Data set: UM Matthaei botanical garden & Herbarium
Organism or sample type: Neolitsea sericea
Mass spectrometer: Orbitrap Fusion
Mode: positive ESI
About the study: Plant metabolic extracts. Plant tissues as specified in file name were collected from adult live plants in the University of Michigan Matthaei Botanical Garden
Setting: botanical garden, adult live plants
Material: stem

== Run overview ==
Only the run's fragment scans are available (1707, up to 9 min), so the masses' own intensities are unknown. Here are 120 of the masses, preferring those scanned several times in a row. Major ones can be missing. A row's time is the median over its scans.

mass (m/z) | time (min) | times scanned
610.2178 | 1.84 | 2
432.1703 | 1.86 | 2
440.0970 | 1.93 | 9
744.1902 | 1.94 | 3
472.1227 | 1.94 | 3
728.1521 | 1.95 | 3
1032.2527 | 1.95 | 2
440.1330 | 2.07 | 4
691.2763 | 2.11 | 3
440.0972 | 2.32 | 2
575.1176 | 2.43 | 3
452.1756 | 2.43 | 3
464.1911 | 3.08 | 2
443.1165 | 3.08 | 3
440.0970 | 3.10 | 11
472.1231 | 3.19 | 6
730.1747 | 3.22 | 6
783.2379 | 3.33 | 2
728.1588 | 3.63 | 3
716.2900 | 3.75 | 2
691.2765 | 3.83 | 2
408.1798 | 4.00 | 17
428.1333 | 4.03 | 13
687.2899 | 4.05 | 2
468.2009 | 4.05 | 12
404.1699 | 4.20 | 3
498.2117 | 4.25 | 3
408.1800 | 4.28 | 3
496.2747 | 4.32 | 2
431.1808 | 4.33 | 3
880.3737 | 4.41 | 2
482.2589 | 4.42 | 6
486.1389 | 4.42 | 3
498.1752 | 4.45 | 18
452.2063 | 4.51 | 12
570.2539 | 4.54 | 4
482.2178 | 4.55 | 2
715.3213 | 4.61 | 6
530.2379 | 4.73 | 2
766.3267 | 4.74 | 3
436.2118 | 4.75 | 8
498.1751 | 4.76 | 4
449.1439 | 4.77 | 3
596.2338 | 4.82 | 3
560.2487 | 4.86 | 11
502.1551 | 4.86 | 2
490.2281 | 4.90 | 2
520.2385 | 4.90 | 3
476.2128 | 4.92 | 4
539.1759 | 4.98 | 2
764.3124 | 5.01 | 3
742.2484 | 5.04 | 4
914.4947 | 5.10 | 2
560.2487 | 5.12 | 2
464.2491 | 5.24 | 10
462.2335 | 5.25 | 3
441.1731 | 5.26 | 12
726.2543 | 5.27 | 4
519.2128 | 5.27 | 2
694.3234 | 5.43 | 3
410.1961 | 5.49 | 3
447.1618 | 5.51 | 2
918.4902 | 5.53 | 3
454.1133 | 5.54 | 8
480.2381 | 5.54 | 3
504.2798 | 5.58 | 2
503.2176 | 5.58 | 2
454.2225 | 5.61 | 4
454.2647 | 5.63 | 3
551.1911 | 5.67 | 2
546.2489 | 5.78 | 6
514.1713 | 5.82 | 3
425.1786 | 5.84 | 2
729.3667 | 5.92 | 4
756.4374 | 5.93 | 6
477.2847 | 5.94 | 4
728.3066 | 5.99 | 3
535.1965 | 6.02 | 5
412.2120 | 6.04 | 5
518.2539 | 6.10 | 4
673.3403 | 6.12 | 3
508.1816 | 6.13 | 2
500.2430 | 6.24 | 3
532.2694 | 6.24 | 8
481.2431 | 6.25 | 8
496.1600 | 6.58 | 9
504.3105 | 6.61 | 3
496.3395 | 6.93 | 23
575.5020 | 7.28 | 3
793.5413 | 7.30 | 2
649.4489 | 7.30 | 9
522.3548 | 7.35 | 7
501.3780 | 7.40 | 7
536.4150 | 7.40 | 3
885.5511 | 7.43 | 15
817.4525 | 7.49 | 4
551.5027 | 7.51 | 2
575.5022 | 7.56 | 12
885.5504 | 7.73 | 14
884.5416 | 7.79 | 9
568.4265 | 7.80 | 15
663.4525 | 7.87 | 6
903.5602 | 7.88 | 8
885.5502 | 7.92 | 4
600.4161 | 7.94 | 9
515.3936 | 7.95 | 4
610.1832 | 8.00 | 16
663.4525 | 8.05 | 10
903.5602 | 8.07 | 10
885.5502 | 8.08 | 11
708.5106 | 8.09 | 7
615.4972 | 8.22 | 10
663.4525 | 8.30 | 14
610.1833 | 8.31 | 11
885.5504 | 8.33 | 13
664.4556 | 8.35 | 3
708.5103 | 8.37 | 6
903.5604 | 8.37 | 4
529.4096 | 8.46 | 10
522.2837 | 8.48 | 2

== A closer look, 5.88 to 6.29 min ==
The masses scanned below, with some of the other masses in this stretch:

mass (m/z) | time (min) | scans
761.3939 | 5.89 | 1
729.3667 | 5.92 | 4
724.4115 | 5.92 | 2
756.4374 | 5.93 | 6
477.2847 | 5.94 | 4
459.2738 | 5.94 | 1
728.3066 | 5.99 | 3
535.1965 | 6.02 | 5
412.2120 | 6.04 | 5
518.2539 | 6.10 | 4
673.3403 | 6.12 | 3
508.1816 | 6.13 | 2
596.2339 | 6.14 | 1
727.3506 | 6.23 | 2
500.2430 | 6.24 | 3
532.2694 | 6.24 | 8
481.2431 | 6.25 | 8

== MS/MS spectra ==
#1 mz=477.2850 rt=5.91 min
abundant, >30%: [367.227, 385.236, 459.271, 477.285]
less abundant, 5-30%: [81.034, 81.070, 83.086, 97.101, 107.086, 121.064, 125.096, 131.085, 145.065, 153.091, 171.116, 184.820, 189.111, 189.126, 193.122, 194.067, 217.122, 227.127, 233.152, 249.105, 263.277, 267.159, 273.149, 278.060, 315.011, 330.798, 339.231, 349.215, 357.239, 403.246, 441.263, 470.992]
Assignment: Ion formula C27H41O7+; adduct and structure open.
Fragment ions:
  81.034 C5H5O+
  81.070 C6H9+
  83.086 C6H11+
  97.101 C7H13+
  107.086 C8H11+
  121.064 C8H9O+
  125.096 C8H13O+
  131.085 C10H11+
  145.065 C10H9O+
  153.091 C9H13O2+
  171.116 C13H15+
  189.111 C9H17O4+
  189.126 C13H17O+
  193.122 C12H17O2+
  217.122 C14H17O2+
  227.127 C12H19O4+
  233.152 C15H21O2+
  267.159 C15H23O4+
  273.149 C17H21O3+
  339.231 C23H31O2+
  349.215 C24H29O2+
  367.227 C24H31O3+
  385.236 C24H33O4+
  403.246 C24H35O5+
  441.263 C27H37O5+
  477.285 C27H41O7+ precursor

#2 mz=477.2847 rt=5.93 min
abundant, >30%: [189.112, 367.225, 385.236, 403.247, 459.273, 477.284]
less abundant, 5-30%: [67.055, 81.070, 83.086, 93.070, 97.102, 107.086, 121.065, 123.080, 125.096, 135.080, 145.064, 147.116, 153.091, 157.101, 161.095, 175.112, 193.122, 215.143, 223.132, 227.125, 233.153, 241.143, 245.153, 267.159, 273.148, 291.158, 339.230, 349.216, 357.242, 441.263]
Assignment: Ion formula C27H41O7+; adduct and structure open.
Fragment ions:
  67.055 C5H7+
  81.070 C6H9+
  83.086 C6H11+
  93.070 C7H9+
  97.102 C7H13+
  107.086 C8H11+
  121.065 C8H9O+
  123.080 C8H11O+
  125.096 C8H13O+
  135.080 C9H11O+
  145.064 C10H9O+
  147.116 C11H15+
  153.091 C9H13O2+
  157.101 C12H13+
  175.112 C12H15O+
  189.112 C9H17O4+
  193.122 C12H17O2+
  215.143 C15H19O+
  223.132 C13H19O3+
  233.153 C15H21O2+
  241.143 C13H21O4+
  245.153 C16H21O2+
  267.159 C15H23O4+
  273.148 C17H21O3+
  291.158 C17H23O4+
  349.216 C24H29O2+
  357.242 C23H33O3+
  367.225 C24H31O3+
  385.236 C24H33O4+
  403.247 C24H35O5+
  441.263 C27H37O5+
  459.273 C27H39O6+
  477.284 C27H41O7+ precursor

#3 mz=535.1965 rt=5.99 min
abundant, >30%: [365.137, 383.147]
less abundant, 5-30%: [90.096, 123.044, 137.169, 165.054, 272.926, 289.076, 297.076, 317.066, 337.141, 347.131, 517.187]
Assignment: Ion formula C30H31O9+; adduct and structure open.
Fragment ions:
  123.044 C7H7O2+
  165.054 C9H9O3+
  297.076 C17H13O5+
  317.066 C16H13O7+
  365.137 C22H21O5+
  383.147 C22H23O6+
  517.187 C30H29O8+

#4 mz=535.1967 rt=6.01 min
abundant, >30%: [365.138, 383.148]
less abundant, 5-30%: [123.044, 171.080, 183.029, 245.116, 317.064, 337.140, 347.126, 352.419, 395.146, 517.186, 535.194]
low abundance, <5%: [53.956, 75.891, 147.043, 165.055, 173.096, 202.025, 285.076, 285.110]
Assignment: Ion formula C30H31O9+; adduct and structure open.
Fragment ions:
  123.044 C7H7O2+
  147.043 C9H7O2+
  165.055 C9H9O3+
  171.080 C12H11O+
  173.096 C12H13O+
  183.029 C8H7O5+
  245.116 C15H17O3+
  285.076 C16H13O5+
  317.064 C16H13O7+
  347.126 C22H19O4+
  365.138 C22H21O5+
  383.148 C22H23O6+
  517.186 C30H29O8+
  535.194 C30H31O9+ precursor

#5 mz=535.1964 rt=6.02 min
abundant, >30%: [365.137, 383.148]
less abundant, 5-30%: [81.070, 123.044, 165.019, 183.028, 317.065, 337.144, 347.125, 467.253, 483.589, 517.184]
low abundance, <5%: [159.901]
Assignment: Ion formula C30H31O9+; adduct and structure open.
Fragment ions:
  81.070 C6H9+
  123.044 C7H7O2+
  165.019 C8H5O4+
  183.028 C8H7O5+
  317.065 C16H13O7+
  337.144 C21H21O4+
  365.137 C22H21O5+
  383.148 C22H23O6+
  517.184 C30H29O8+

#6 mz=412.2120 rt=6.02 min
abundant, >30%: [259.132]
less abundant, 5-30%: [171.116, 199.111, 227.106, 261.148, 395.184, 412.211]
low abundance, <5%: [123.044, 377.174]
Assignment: Ion formula C24H30NO5+; adduct and structure open.
Fragment ions:
  123.044 C7H7O2+
  171.116 C13H15+
  199.111 C14H15O+
  227.106 C15H15O2+
  259.132 C16H19O3+
  261.148 C16H21O3+
  395.184 C24H27O5+
  412.211 C24H30NO5+ precursor

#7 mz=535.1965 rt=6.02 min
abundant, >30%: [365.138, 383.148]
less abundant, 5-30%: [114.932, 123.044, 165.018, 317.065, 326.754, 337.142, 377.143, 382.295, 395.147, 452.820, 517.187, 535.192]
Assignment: Ion formula C30H31O9+; adduct and structure open.
Fragment ions:
  123.044 C7H7O2+
  165.018 C8H5O4+
  317.065 C16H13O7+
  365.138 C22H21O5+
  383.148 C22H23O6+
  395.147 C23H23O6+
  517.187 C30H29O8+
  535.192 C30H31O9+ precursor

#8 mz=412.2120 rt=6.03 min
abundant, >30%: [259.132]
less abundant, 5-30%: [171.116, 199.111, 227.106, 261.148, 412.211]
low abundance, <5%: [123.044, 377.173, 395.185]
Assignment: Ion formula C24H30NO5+; adduct and structure open.
Fragment ions:
  171.116 C13H15+
  199.111 C14H15O+
  227.106 C15H15O2+
  259.132 C16H19O3+
  261.148 C16H21O3+
  395.185 C24H27O5+
  412.211 C24H30NO5+ precursor

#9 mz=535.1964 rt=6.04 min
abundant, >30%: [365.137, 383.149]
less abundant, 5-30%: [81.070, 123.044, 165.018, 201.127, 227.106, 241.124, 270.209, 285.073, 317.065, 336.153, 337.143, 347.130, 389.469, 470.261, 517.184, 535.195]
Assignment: Ion formula C30H31O9+; adduct and structure open.
Fragment ions:
  81.070 C6H9+
  123.044 C7H7O2+
  165.018 C8H5O4+
  201.127 C14H17O+
  227.106 C15H15O2+
  317.065 C16H13O7+
  337.143 C21H21O4+
  365.137 C22H21O5+
  383.149 C22H23O6+
  517.184 C30H29O8+
  535.195 C30H31O9+ precursor

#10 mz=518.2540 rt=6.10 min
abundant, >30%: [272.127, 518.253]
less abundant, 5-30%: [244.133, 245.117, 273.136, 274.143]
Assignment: Ranked ion formulas (unconfirmed): C31H36NO6+, score 0.44. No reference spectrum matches.

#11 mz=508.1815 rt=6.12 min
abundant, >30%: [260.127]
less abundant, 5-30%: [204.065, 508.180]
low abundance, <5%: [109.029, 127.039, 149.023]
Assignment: Tentative composition C24H30NO11+. A better scan would help confirm this.
Fragment ions:
  127.039 C6H7O3+
  149.023 C8H5O3+
  204.065 C11H10NO3+
  260.127 C15H18NO3+
  508.180 C24H30NO11+ precursor

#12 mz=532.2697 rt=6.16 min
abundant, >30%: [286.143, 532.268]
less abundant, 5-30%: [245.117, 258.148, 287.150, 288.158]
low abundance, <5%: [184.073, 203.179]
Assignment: Ranked ion formulas (unconfirmed): C32H38NO6+, score 0.33; C27H43NNaO6S+, score 0.09. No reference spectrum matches.

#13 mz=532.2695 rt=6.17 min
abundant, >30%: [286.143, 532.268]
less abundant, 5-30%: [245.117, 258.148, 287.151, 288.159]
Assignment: Ranked ion formulas (unconfirmed): C32H38NO6+, score 0.70. If C32H38NO6+: assigned ions: 288.159 C17H22NO3+, 286.143 C17H20NO3+, 258.148 C16H20NO2+, 245.117 C15H17O3+. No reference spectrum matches.

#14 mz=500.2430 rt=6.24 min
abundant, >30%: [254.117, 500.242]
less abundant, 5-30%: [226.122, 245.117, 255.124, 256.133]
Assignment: Ranked ion formulas (unconfirmed): C31H34NO5+, score 0.78. Top candidate: [M+H]+ of C31H33NO5. If C31H34NO5+: fragments: 256.133 C16H18NO2+, 254.117 C16H16NO2+, 245.117 C15H17O3+, 226.122 C15H16NO+. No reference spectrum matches.

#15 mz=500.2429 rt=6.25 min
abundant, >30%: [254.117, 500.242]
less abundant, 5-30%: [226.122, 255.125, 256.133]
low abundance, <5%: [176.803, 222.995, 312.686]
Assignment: Ranked ion formulas (unconfirmed): C31H34NO5+, score 0.72. Top candidate: [M+H]+ of C31H33NO5. If C31H34NO5+: peaks explained: 256.133 C16H18NO2+, 254.117 C16H16NO2+, 226.122 C15H16NO+. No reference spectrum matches.

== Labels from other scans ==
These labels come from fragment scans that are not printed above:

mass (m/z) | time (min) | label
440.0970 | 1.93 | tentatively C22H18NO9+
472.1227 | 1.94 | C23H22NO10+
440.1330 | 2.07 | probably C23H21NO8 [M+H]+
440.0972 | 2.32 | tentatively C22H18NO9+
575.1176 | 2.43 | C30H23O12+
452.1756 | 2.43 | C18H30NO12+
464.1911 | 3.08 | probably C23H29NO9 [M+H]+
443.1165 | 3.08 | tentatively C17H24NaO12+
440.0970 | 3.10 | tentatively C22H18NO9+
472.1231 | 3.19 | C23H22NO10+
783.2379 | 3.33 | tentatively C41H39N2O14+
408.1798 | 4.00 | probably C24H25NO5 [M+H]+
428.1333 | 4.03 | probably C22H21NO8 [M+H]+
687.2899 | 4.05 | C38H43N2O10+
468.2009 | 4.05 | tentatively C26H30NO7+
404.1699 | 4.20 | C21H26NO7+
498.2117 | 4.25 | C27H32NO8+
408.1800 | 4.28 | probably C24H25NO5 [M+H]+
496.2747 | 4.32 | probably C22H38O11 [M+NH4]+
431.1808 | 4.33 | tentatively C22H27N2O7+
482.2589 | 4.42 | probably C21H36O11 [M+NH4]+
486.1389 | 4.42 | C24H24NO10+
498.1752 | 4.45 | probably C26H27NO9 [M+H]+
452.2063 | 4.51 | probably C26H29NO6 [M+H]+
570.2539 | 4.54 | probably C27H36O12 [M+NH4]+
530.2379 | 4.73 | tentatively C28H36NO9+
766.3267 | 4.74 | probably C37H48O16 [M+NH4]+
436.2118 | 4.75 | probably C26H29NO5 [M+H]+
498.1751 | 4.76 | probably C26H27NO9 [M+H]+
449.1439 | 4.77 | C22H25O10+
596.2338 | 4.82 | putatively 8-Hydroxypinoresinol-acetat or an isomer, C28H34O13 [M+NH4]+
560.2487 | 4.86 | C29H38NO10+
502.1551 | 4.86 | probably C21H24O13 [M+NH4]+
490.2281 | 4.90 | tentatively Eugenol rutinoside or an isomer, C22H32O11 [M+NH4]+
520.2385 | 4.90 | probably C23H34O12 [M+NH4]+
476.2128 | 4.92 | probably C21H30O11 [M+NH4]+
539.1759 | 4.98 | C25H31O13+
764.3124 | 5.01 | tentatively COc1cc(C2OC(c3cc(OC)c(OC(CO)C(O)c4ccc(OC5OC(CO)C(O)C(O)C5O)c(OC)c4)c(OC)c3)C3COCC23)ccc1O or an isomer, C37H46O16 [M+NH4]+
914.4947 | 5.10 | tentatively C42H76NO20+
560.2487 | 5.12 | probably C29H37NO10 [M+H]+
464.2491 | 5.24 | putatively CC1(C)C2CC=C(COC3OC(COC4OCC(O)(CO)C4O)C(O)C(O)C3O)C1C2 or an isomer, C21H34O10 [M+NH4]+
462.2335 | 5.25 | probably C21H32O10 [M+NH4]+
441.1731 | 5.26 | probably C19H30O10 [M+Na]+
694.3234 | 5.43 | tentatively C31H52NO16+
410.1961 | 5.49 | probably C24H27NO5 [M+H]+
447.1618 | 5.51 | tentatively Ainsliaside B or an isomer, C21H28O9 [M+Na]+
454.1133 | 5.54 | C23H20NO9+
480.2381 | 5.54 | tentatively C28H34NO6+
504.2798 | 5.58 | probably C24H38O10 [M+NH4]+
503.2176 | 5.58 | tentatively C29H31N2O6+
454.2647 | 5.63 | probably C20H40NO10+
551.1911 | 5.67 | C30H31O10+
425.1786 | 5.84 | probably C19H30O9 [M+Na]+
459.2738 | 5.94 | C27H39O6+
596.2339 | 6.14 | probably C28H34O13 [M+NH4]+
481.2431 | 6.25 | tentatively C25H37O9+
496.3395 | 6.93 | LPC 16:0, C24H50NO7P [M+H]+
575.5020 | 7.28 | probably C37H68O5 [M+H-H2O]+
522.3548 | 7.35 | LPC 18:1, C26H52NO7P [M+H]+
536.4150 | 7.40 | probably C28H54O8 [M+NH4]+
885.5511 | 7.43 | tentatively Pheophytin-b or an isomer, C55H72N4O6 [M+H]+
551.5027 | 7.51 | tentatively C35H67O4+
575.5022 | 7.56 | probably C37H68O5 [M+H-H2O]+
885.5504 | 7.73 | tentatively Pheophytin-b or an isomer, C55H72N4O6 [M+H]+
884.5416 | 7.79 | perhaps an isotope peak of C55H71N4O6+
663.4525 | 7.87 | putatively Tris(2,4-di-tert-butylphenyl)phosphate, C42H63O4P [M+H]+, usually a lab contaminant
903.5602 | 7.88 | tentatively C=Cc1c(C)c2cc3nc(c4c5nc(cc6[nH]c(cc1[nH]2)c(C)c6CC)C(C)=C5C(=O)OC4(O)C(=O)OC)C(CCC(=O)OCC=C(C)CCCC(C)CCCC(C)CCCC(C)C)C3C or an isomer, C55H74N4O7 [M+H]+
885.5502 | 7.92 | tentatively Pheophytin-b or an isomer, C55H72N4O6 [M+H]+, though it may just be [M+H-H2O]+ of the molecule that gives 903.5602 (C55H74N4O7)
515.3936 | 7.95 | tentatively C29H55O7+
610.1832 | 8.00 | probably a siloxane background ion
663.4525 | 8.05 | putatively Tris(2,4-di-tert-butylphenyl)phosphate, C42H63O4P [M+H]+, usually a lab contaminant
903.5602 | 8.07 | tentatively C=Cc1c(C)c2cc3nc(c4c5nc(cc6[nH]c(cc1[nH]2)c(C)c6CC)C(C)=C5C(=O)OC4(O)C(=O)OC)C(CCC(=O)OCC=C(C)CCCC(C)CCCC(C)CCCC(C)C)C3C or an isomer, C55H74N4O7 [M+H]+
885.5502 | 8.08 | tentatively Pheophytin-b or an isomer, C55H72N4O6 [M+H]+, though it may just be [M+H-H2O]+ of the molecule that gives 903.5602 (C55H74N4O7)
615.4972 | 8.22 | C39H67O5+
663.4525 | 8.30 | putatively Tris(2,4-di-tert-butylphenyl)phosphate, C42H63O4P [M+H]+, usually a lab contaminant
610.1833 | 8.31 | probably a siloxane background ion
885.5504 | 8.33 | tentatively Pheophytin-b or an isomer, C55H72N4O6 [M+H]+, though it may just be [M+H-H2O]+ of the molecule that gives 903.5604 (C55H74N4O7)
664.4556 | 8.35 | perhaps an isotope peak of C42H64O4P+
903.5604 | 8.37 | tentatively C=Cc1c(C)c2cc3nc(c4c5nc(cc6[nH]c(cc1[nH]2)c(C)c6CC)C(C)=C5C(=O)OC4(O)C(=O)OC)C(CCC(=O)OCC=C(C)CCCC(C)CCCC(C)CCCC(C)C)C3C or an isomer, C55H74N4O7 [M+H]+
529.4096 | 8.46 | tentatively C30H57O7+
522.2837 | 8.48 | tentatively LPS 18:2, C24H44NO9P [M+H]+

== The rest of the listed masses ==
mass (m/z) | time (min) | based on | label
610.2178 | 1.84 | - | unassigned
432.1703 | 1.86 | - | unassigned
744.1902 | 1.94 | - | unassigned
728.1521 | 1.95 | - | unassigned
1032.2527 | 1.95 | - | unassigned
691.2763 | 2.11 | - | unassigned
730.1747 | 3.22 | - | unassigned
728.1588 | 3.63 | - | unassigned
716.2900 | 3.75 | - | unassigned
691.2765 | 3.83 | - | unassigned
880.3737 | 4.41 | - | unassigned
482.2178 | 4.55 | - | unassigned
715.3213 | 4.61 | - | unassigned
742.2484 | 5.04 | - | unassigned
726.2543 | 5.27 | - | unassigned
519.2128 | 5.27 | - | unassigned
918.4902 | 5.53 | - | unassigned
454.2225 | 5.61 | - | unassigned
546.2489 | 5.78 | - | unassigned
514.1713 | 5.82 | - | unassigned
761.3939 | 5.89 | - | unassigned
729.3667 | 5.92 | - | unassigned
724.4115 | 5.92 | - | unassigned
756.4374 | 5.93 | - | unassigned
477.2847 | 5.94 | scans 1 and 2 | C27H41O7+
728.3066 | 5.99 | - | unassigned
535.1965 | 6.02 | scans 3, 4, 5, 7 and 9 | C30H31O9+
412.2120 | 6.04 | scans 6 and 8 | C24H30NO5+
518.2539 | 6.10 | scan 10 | unassigned
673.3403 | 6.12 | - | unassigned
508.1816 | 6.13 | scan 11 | tentatively C24H30NO11+
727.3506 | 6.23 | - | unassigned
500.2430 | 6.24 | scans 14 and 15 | unassigned
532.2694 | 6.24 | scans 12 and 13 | unassigned
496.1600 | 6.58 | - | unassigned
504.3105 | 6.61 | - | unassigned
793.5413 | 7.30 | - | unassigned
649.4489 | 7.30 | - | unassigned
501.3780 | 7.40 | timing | probably [M+H-H2O]+ of the molecule that gives 536.4150 (C28H54O8)
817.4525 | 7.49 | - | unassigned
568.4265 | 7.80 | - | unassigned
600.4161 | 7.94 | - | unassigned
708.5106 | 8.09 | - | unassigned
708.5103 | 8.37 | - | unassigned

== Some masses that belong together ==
- At 7.40 min, 2 masses probably come from one molecule, C28H54O8: 536.4150 [M+NH4]+ and 501.3780 [M+H-H2O]+.